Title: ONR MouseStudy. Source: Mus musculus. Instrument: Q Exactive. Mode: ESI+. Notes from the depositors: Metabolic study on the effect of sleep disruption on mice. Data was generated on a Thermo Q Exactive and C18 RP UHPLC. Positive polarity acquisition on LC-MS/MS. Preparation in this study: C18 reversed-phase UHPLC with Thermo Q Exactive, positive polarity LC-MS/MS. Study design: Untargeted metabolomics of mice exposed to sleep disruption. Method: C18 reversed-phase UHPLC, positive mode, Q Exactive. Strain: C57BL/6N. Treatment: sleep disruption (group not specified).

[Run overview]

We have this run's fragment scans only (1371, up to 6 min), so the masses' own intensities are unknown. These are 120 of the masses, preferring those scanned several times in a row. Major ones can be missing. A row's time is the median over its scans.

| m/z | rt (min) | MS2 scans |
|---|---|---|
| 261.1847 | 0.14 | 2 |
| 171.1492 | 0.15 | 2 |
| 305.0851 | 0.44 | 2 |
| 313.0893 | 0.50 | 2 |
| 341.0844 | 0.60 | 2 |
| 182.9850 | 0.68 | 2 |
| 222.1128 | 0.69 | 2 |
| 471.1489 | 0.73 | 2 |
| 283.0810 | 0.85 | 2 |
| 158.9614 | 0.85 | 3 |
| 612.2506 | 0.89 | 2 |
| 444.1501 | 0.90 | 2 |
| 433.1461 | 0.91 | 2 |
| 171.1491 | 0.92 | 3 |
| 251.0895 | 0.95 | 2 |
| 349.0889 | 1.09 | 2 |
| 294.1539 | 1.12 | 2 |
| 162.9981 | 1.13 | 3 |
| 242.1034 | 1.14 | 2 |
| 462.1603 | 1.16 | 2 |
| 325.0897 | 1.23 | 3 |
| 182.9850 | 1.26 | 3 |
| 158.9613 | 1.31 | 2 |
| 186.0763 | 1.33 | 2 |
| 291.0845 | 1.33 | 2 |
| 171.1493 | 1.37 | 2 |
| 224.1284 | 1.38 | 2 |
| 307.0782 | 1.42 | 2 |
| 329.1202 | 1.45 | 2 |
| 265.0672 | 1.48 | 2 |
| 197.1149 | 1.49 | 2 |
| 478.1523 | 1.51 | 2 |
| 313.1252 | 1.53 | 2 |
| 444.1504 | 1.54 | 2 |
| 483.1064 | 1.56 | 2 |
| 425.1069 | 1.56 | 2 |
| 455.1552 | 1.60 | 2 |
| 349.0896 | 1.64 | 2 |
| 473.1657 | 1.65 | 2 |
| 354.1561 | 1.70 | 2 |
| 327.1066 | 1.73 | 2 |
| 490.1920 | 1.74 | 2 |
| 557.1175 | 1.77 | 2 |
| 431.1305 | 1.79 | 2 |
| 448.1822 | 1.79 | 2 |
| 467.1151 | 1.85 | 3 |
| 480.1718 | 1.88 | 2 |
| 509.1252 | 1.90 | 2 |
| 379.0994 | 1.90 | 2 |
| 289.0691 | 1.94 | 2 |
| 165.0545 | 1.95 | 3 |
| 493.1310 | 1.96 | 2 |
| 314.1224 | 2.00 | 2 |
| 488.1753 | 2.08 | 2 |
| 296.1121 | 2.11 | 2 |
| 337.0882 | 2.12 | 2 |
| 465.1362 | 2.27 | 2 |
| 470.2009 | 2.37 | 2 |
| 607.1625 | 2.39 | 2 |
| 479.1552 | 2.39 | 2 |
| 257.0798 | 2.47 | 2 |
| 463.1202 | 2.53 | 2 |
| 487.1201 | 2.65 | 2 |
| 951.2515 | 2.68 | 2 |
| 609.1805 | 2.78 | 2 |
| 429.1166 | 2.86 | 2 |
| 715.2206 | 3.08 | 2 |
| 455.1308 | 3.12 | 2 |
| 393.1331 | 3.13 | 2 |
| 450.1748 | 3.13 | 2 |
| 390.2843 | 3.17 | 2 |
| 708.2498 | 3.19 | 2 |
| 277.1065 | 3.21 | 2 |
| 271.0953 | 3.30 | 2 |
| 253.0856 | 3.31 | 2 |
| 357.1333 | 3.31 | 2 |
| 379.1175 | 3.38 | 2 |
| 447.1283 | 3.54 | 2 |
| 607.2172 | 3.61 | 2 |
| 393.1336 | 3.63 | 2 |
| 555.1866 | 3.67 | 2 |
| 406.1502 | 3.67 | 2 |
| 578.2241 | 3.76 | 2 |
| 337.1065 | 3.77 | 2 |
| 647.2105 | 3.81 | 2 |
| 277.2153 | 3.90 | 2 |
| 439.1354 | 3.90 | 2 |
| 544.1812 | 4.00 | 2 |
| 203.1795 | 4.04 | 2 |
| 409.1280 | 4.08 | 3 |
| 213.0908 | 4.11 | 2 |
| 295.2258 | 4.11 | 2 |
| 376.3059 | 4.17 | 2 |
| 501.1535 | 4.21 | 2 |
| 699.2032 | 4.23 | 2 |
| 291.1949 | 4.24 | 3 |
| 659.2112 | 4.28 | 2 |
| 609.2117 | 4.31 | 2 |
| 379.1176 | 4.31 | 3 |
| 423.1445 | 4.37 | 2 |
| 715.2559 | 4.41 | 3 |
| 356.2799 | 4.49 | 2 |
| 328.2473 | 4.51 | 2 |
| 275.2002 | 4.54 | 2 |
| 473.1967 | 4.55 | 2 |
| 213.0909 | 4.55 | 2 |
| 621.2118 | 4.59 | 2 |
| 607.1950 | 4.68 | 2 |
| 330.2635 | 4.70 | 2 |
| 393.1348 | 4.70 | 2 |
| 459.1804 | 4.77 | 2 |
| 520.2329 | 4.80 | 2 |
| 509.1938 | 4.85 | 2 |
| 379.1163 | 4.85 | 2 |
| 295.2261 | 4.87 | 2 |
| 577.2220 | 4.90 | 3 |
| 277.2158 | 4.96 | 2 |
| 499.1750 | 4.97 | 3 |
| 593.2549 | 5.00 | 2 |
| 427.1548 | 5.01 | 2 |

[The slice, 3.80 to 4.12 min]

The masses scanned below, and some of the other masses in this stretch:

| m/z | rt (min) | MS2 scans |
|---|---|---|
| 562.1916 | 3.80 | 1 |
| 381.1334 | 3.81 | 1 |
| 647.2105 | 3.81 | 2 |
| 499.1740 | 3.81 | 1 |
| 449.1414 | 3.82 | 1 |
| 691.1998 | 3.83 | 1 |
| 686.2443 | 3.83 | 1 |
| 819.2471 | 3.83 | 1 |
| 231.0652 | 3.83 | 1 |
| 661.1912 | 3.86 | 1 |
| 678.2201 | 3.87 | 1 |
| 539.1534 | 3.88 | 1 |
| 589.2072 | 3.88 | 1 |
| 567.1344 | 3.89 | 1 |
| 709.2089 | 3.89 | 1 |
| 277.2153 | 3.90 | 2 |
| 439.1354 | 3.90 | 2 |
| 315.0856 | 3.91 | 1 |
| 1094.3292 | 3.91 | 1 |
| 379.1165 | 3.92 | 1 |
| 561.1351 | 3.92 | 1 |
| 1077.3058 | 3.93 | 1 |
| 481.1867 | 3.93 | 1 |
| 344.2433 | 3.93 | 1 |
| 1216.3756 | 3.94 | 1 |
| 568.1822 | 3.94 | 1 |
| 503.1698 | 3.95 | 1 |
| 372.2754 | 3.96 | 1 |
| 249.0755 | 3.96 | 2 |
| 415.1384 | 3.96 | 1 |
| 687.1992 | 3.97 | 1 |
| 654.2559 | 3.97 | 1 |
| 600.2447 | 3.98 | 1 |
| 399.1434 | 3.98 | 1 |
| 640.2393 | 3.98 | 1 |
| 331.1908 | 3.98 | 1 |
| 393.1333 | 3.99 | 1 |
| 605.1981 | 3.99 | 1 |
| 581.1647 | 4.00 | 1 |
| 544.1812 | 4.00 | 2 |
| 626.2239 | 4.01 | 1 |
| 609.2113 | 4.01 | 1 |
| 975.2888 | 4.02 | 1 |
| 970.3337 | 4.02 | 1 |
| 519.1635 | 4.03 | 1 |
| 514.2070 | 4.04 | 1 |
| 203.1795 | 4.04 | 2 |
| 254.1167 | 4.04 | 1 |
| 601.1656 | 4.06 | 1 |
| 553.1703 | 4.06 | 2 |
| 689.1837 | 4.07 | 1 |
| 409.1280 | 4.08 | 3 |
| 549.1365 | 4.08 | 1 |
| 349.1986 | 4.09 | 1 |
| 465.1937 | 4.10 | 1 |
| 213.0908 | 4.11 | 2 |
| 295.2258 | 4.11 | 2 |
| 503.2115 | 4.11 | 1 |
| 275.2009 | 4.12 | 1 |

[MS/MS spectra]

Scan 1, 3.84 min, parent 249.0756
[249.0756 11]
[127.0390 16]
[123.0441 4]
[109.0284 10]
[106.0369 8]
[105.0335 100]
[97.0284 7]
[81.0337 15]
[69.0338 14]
Composition C13H13O5+; not identified further. May be an in-source fragment. Estimated probability 1.00.
Peaks:
249.0756 C13H13O5+ (precursor)
127.0390 C6H7O3+
123.0441 C7H7O2+
109.0284 C6H5O2+
105.0335 C7H5O+
97.0284 C5H5O2+
81.0337 C5H5O+
69.0338 C4H5O+

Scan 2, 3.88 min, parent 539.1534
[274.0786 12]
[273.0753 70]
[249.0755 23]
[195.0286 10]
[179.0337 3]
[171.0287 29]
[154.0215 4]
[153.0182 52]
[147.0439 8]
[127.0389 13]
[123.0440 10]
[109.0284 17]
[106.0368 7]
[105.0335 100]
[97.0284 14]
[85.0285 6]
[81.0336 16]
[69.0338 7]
[M+H]+ of C28H26O11; probably O=C(OCC1OC(Oc2cc(O)c3c(c2)OC(c2ccc(O)cc2)CC3=O)C(O)C(O)C1O)c1ccccc1 or a near isomer. Estimated probability 0.73. Likely class: Flavonoids.
Peaks:
273.0753 C15H13O5+
249.0755 C13H13O5+
195.0286 C9H7O5+
171.0287 C7H7O5+
153.0182 C7H5O4+
127.0389 C6H7O3+
123.0440 C7H7O2+
109.0284 C6H5O2+
105.0335 C7H5O+
97.0284 C5H5O2+
85.0285 C4H5O2+
81.0336 C5H5O+
69.0338 C4H5O+

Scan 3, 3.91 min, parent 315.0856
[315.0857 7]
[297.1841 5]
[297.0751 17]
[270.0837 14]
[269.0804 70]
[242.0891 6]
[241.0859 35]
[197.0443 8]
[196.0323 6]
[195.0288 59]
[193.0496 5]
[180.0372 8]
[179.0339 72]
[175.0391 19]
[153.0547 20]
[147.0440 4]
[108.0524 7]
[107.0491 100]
Composition C17H15O6+; not identified further. Estimated probability 0.99.
Peaks:
315.0857 C17H15O6+ (precursor)
297.0751 C17H13O5+
269.0804 C16H13O4+
241.0859 C15H13O3+
197.0443 C9H9O5+
195.0288 C9H7O5+
193.0496 C10H9O4+
179.0339 C9H7O4+
175.0391 C10H7O3+
153.0547 C8H9O3+
107.0491 C7H7O+

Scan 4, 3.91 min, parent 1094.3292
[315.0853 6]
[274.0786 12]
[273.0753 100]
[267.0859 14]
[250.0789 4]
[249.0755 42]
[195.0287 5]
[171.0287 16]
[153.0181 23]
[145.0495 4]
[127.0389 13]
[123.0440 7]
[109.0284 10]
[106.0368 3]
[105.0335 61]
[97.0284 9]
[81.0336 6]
Elutes with scan 2, and together they fit one molecule, C28H26O11, as [M+H]+ there and [2M+NH4]+ here. [2M+NH4]+ of C28H26O11; a weak lead is O=C(OCC1OC(Oc2cc(O)c3c(c2)OC(c2ccc(O)cc2)CC3=O)C(O)C(O)C1O)c1ccccc1 or something close to it. Estimated probability 0.68. Likely class: Flavonoids. This ion alone may not settle the call.
Peaks:
315.0853 C17H15O6+
273.0753 C15H13O5+
267.0859 C13H15O6+
249.0755 C13H13O5+
195.0287 C9H7O5+
171.0287 C7H7O5+
153.0181 C7H5O4+
145.0495 C6H9O4+
127.0389 C6H7O3+
123.0440 C7H7O2+
109.0284 C6H5O2+
105.0335 C7H5O+
97.0284 C5H5O2+
81.0336 C5H5O+

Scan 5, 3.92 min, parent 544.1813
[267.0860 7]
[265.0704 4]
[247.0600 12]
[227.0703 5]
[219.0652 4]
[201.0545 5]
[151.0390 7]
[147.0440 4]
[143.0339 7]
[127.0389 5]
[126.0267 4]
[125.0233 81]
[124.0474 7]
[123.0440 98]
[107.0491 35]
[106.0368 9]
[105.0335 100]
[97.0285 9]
Likely formula C27H26O11 ([M+NH4]+, ion C27H30NO11+). Estimated probability 0.97.
Peaks:
267.0860 C13H15O6+
247.0600 C13H11O5+
227.0703 C14H11O3+
201.0545 C12H9O3+
151.0390 C8H7O3+
143.0339 C6H7O4+
127.0389 C6H7O3+
125.0233 C6H5O3+
123.0440 C7H7O2+
107.0491 C7H7O+
105.0335 C7H5O+
97.0285 C5H5O2+

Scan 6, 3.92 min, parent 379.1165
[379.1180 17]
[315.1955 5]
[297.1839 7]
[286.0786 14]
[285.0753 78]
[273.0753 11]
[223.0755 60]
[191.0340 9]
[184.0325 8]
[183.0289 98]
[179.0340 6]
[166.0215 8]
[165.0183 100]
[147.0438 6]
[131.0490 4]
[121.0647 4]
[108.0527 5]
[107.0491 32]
Likely formula C22H18O6 ([M+H]+, ion C22H19O6+). Estimated probability 0.96. Likely class: Diarylheptanoids.
Peaks:
379.1180 C22H19O6+ (precursor)
285.0753 C16H13O5+
273.0753 C15H13O5+
223.0755 C15H11O2+
191.0340 C10H7O4+
183.0289 C8H7O5+
179.0340 C9H7O4+
165.0183 C8H5O4+
131.0490 C9H7O+
121.0647 C8H9O+
107.0491 C7H7O+
Candidates for C22H18O6 [M+H]+, with the chance of each:
Phelligrin A, O=C1CC(c2ccc(O)cc2)Oc2cc(O)c(Cc3ccccc3O)c(O)c21 9%
O=C1CC(c2ccc(O)cc2)Oc2c(Cc3ccccc3O)c(O)cc(O)c21 (in silico) 4%
not listed 87%

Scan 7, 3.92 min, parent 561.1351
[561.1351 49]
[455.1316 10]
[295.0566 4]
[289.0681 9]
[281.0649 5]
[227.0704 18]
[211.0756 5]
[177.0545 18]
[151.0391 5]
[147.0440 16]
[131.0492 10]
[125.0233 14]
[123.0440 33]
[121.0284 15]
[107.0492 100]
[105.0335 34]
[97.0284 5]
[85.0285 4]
Appears at about the same time as scan 2, and together they fit one molecule, C28H26O11, as [M+H]+ there and [M+Na]+ here. [M+Na]+ of C28H26O11; a weak lead is O=C(OCC1OC(Oc2cc(O)c3c(c2)OC(c2ccc(O)cc2)CC3=O)C(O)C(O)C1O)c1ccccc1 or something close to it. This ion alone may not settle the call. Estimated probability 0.56.
Peaks:
561.1351 C28H26NaO11+ (precursor)
295.0566 C15H12NaO5+
289.0681 C13H14NaO6+
227.0704 C14H11O3+
211.0756 C14H11O2+
177.0545 C10H9O3+
151.0391 C8H7O3+
131.0492 C9H7O+
125.0233 C6H5O3+
123.0440 C7H7O2+
121.0284 C7H5O2+
107.0492 C7H7O+
105.0335 C7H5O+
97.0284 C5H5O2+
85.0285 C4H5O2+

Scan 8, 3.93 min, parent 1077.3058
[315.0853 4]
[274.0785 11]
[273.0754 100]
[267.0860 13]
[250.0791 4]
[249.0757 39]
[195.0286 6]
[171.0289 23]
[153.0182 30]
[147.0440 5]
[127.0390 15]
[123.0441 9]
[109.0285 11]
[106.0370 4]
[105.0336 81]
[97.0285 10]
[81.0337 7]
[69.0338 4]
Appears at about the same time as scan 2, and together they fit one molecule, C28H26O11, as [M+H]+ there and [2M+H]+ here. The ion is then C56H53O22+.
Peaks:
273.0754 C15H13O5+
267.0860 C13H15O6+
249.0757 C13H13O5+
195.0286 C9H7O5+
171.0289 C7H7O5+
153.0182 C7H5O4+
127.0390 C6H7O3+
123.0441 C7H7O2+
109.0285 C6H5O2+
105.0336 C7H5O+
97.0285 C5H5O2+
81.0337 C5H5O+
69.0338 C4H5O+

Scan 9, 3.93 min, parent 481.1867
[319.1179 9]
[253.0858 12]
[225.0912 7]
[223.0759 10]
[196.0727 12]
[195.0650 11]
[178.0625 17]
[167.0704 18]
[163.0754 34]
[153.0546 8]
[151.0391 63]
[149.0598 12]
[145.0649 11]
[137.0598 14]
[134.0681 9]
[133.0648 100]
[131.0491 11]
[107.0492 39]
Formula candidates: C27H29O8+, score 0.26.

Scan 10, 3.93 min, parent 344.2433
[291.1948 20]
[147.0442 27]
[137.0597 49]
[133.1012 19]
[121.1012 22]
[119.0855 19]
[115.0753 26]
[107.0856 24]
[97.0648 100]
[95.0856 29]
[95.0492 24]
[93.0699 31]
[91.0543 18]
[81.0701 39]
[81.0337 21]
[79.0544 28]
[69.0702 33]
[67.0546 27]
Likely formula C18H30O5 ([M+NH4]+, ion C18H34NO5+). Estimated probability 0.96.
Peaks:
291.1948 C18H27O3+
137.0597 C8H9O2+
133.1012 C10H13+
121.1012 C9H13+
119.0855 C9H11+
115.0753 C6H11O2+
107.0856 C8H11+
97.0648 C6H9O+
95.0856 C7H11+
95.0492 C6H7O+
93.0699 C7H9+
91.0543 C7H7+
81.0701 C6H9+
81.0337 C5H5O+
79.0544 C6H7+
69.0702 C5H9+
67.0546 C5H7+

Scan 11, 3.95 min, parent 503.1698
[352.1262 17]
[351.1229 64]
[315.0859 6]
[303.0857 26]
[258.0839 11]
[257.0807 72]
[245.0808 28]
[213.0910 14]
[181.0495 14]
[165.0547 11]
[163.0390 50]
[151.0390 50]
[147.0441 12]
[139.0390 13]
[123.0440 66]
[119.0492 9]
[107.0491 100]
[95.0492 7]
Likely formula C29H26O8 ([M+H]+, ion C29H27O8+). Estimated probability 0.95. Likely class: Diarylheptanoids.
Peaks:
351.1229 C21H19O5+
315.0859 C17H15O6+
303.0857 C16H15O6+
257.0807 C15H13O4+
245.0808 C14H13O4+
213.0910 C14H13O2+
181.0495 C9H9O4+
165.0547 C9H9O3+
163.0390 C9H7O3+
151.0390 C8H7O3+
139.0390 C7H7O3+
123.0440 C7H7O2+
119.0492 C8H7O+
107.0491 C7H7O+
95.0492 C6H7O+

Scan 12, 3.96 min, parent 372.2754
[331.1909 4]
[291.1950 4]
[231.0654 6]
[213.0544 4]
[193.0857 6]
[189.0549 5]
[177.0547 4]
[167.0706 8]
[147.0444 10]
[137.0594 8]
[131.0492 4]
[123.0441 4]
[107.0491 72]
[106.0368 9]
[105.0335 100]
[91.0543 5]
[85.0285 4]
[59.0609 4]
Formula candidates: C20H38NO5+, score 0.27.

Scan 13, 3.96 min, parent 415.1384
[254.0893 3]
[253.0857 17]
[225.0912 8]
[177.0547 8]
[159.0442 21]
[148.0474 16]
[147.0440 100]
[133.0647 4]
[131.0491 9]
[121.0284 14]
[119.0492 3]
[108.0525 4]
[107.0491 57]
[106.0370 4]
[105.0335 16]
Composition C22H23O8+; not identified further. Estimated probability 0.98.
Peaks:
253.0857 C16H13O3+
225.0912 C15H13O2+
177.0547 C10H9O3+
159.0442 C10H7O2+
131.0491 C9H7O+
121.0284 C7H5O2+
107.0491 C7H7O+
105.0335 C7H5O+

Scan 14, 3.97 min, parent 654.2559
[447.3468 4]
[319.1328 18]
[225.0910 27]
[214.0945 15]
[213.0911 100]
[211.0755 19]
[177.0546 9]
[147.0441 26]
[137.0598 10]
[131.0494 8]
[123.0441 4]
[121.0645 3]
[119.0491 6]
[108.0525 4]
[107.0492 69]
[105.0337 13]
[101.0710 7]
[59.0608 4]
Best ion formula, uncertain: C35H36N5O8+. Estimated probability 0.59.
Peaks:
319.1328 C21H19O3+
225.0910 C15H13O2+
213.0911 C14H13O2+
211.0755 C14H11O2+
177.0546 C10H9O3+
137.0598 C8H9O2+
131.0494 C9H7O+
123.0441 C7H7O2+
119.0491 C8H7O+
107.0492 C7H7O+
105.0337 C7H5O+
101.0710 C4H9N2O+
Candidates for C35H35N5O8 [M+H]+, with the chance of each:
COc1ccc2cc1-c1cccc(c1)OCC(=O)NCc1ccc(cc1)OC1CCN(C(=O)c3cc(=O)n(C)c(=O)n3C)CC1NC2=O 14%
COc1cc2ccc1OC1CN(C(=O)c3cc(=O)n(C)c(=O)n3C)CC1NC(=O)c1ccc(C)c(c1)-c1cccc(c1)OCC(=O)NC2 4%
not listed 82%

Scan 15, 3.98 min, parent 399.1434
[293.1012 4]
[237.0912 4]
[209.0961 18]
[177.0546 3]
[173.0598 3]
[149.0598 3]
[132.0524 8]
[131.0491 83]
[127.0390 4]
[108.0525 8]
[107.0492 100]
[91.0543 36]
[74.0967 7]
Likely formula C22H22O7 ([M+H]+, ion C22H23O7+). Estimated probability 0.81.
Peaks:
209.0961 C15H13O+
131.0491 C9H7O+
107.0492 C7H7O+
91.0543 C7H7+

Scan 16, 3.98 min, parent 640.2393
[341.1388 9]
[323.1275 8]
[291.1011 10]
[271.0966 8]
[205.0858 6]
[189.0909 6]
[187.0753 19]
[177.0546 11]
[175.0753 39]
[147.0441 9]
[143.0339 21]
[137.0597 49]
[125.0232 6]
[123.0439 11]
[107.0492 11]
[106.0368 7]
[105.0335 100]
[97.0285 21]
Formula candidates: C33H38NO12+, score 0.11.

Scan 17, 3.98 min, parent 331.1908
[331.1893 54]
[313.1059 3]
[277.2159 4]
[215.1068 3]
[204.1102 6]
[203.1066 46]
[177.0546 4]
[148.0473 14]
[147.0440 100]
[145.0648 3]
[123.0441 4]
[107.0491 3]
Likely formula C20H26O4 ([M+H]+, ion C20H27O4+). Estimated probability 0.84.
Peaks:
331.1893 C20H27O4+ (precursor)
203.1066 C13H15O2+
177.0546 C10H9O3+
Candidates for C20H26O4 [M+H]+, with the chance of each:
15-Hydroxy-7-oxodehydroabietic acid, CC(C)(O)c1ccc2c(c1)C(=O)CC1C(C)(C(=O)O)CCCC21C 22%
CC(C)(C=O)CCC(=O)c1ccc(C(=O)CCC(C)(C)C=O)cc1 9%
not listed 69%

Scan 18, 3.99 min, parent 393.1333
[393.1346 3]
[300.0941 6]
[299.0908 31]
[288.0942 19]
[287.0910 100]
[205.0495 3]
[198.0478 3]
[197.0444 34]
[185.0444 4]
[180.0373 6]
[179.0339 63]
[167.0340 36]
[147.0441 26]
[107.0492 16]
Likely formula C23H20O6 ([M+H]+, ion C23H21O6+). Estimated probability 0.98. Likely class: Diarylheptanoids.
Peaks:
393.1346 C23H21O6+ (precursor)
299.0908 C17H15O5+
287.0910 C16H15O5+
197.0444 C9H9O5+
179.0339 C9H7O4+
167.0340 C8H7O4+
107.0492 C7H7O+
Candidates for C23H20O6 [M+H]+, with the chance of each:
COc1cc(O)c(Cc2ccccc2O)c(O)c1C(=O)C=Cc1ccc(O)cc1 17%
methylphelligrin A, COc1cc2c(c(O)c1Cc1ccccc1O)C(=O)CC(c1ccc(O)cc1)O2 14%
Methylphelligrin B, COc1cc(O)c2c(c1Cc1ccccc1O)OC(c1ccc(O)cc1)CC2=O 11%
COc1cc(O)c(Cc2ccccc2O)c2c1C(=O)CC(c1ccc(O)cc1)O2 (in silico) 10%
not listed 48%

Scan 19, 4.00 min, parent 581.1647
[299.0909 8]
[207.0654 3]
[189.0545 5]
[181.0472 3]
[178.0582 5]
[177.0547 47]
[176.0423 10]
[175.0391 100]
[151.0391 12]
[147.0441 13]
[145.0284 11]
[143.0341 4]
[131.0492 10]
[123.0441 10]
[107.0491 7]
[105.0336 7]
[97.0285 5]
Best ion formula, uncertain: C30H29O12+. Estimated probability 0.59.
Peaks:
299.0909 C17H15O5+
189.0545 C11H9O3+
177.0547 C10H9O3+
175.0391 C10H7O3+
151.0391 C8H7O3+
145.0284 C9H5O2+
131.0492 C9H7O+
123.0441 C7H7O2+
107.0491 C7H7O+
105.0336 C7H5O+
97.0285 C5H5O2+

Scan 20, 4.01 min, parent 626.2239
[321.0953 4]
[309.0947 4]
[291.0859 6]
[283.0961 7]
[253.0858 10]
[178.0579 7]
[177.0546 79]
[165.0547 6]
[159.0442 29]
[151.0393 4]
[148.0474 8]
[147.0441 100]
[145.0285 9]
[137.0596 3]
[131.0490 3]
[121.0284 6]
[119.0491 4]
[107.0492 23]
Likely formula C32H32O12 ([M+NH4]+, ion C32H36NO12+). Estimated probability 0.98.
Peaks:
321.0953 C16H17O7+
291.0859 C15H15O6+
283.0961 C17H15O4+
253.0858 C16H13O3+
177.0546 C10H9O3+
165.0547 C9H9O3+
159.0442 C10H7O2+
145.0285 C9H5O2+
121.0284 C7H5O2+
107.0492 C7H7O+

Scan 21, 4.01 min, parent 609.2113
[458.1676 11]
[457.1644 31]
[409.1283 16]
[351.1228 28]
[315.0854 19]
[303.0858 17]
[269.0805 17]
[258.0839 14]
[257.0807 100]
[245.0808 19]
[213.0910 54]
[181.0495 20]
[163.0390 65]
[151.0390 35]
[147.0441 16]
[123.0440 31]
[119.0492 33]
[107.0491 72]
Likely formula C36H32O9 ([M+H]+, ion C36H33O9+). Estimated probability 0.93.
Peaks:
457.1644 C28H25O6+
409.1283 C23H21O7+
351.1228 C21H19O5+
315.0854 C17H15O6+
303.0858 C16H15O6+
269.0805 C16H13O4+
257.0807 C15H13O4+
245.0808 C14H13O4+
213.0910 C14H13O2+
181.0495 C9H9O4+
163.0390 C9H7O3+
151.0390 C8H7O3+
123.0440 C7H7O2+
119.0492 C8H7O+
107.0491 C7H7O+

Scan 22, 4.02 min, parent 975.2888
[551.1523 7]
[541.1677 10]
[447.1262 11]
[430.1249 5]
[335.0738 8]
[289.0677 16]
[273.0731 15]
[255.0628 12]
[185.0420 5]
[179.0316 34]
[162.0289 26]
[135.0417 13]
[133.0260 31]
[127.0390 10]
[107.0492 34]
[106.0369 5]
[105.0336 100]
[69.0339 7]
Best ion formula, uncertain: C47H52NaO21+. Estimated probability 0.56.
Peaks:
335.0738 C14H16NaO8+
289.0677 C13H14NaO6+
273.0731 C13H14NaO5+
255.0628 C13H12NaO4+
185.0420 C6H10NaO5+
179.0316 C7H8NaO4+
162.0289 C7H7NaO3+•
135.0417 C6H8NaO2+
133.0260 C6H6NaO2+
127.0390 C6H7O3+
107.0492 C7H7O+
105.0336 C7H5O+
69.0339 C4H5O+

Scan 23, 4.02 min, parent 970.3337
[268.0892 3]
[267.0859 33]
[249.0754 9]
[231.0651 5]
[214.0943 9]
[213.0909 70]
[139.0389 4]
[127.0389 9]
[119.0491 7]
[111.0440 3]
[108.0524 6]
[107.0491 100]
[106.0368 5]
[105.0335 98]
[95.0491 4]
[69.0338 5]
Likely formula C47H52O21 ([M+NH4]+, ion C47H56NO21+). Estimated probability 0.86.
Peaks:
267.0859 C13H15O6+
249.0754 C13H13O5+
231.0651 C13H11O4+
213.0909 C14H13O2+
139.0389 C7H7O3+
127.0389 C6H7O3+
119.0491 C8H7O+
107.0491 C7H7O+
105.0335 C7H5O+
95.0491 C6H7O+
69.0338 C4H5O+

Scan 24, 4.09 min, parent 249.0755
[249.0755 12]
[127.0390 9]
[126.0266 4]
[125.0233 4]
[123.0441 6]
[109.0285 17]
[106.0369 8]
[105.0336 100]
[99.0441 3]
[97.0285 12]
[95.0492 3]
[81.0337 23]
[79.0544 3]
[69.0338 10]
Composition C13H13O5+; not identified further. Estimated probability 1.00.
Peaks:
249.0755 C13H13O5+ (precursor)
127.0390 C6H7O3+
123.0441 C7H7O2+
109.0285 C6H5O2+
105.0336 C7H5O+
97.0285 C5H5O2+
81.0337 C5H5O+
69.0338 C4H5O+
Candidates, with the chance of each:
vacciniin, O=C(OCC1OC(O)C(O)C(O)C1O)c1ccccc1 as [M+H-2H2O]+ 9%
O=C(OC1COC2C(O)C(O)OC12)c1ccccc1 as [M+H-H2O]+ 8%
O=C(OC1C(O)C2COC(O2)C1O)c1ccccc1 as [M+H-H2O]+ 7%
O=C(OC1COC2C(=O)COC12)c1ccccc1 as [M+H]+ 5%
not listed 71%

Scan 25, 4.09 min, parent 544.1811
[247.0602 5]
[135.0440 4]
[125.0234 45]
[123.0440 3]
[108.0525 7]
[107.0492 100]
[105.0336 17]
Likely formula C27H26O11 ([M+NH4]+, ion C27H30NO11+). Estimated probability 0.98.
Peaks:
247.0602 C13H11O5+
135.0440 C8H7O2+
125.0234 C6H5O3+
107.0492 C7H7O+
105.0336 C7H5O+

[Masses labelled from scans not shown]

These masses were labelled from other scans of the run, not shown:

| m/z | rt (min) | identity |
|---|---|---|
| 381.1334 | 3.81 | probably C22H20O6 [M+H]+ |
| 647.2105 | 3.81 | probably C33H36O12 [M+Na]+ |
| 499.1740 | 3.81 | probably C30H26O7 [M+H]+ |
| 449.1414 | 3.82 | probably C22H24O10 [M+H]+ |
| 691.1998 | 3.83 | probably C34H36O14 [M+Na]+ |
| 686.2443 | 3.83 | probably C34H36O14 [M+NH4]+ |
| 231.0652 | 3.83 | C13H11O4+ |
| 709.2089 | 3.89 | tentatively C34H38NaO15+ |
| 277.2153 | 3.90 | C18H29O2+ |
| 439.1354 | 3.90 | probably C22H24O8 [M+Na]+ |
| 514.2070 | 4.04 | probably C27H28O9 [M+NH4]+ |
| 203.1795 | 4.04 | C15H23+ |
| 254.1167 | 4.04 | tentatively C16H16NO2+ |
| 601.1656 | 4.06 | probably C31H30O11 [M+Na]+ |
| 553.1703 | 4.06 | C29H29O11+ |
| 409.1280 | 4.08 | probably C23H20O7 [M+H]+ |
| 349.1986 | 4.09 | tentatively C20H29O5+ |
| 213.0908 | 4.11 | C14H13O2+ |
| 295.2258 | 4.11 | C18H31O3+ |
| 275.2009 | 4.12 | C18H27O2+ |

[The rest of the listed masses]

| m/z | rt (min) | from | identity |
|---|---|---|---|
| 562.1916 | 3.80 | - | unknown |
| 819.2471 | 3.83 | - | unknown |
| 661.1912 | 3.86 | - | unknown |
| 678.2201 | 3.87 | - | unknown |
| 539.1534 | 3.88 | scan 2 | likely O=C(OCC1OC(Oc2cc(O)c3c(c2)OC(c2ccc(O)cc2)CC3=O)C(O)C(O)C1O)c1ccccc1 or an isomer, C28H26O11 [M+H]+ |
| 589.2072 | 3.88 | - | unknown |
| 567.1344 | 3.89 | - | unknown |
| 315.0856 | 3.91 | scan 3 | C17H15O6+ |
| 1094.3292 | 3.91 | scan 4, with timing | probably [2M+NH4]+ of the molecule that gives 539.1534 (C28H26O11) |
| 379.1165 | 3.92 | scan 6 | probably C22H18O6 [M+H]+ |
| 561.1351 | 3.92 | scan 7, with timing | probably [M+Na]+ of the molecule that gives 539.1534 (C28H26O11) |
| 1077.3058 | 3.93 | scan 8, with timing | probably [2M+H]+ of the molecule that gives 539.1534 (C28H26O11) |
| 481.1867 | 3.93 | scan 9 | unknown |
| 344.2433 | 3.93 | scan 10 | probably C18H30O5 [M+NH4]+ |
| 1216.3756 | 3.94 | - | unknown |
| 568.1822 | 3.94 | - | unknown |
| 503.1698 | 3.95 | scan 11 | probably C29H26O8 [M+H]+ |
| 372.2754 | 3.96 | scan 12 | unknown |
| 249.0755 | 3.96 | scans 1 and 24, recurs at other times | C13H13O5+ (perhaps background, or a peak's tail) |
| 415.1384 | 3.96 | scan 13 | C22H23O8+ |
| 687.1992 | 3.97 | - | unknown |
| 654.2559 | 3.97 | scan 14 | tentatively C35H36N5O8+ |
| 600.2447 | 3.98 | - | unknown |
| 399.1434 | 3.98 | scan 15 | probably C22H22O7 [M+H]+ |
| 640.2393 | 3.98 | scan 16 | unknown |
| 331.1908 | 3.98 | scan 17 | probably C20H26O4 [M+H]+ |
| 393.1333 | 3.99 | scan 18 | probably C23H20O6 [M+H]+ |
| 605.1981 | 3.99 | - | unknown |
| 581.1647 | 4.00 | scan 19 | tentatively C30H29O12+ |
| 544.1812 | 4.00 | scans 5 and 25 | probably C27H26O11 [M+NH4]+ |
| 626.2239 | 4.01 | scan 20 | probably C32H32O12 [M+NH4]+ |
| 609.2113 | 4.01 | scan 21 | probably C36H32O9 [M+H]+ |
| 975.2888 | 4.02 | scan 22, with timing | probably [M+Na]+ of the molecule that gives 970.3337 (C47H52O21) |
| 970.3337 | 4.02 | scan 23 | probably C47H52O21 [M+NH4]+ |
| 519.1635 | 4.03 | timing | probably [M+Na]+ of the molecule that gives 514.2070 (C27H28O9) |
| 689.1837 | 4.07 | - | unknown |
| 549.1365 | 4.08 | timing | probably [M+Na]+ of the molecule that gives 544.1812 (C27H26O11) |
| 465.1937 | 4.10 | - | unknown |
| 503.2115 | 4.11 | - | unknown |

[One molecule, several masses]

- At 3.88 min, 4 masses probably come from one molecule, likely O=C(OCC1OC(Oc2cc(O)c3c(c2)OC(c2ccc(O)cc2)CC3=O)C(O)C(O)C1O)c1ccccc1 or an isomer (C28H26O11): 539.1534 [M+H]+, 561.1351 [M+Na]+, 1077.3058 [2M+H]+ and 1094.3292 [2M+NH4]+.
- At 4.00 min, 2 masses probably come from one molecule, C27H26O11: 544.1812 [M+NH4]+ and 549.1365 [M+Na]+.
- At 4.02 min, 2 masses probably come from one molecule, C47H52O21: 970.3337 [M+NH4]+ and 975.2888 [M+Na]+.
- At 4.04 min, 2 masses probably come from one molecule, C27H28O9: 514.2070 [M+NH4]+ and 519.1635 [M+Na]+.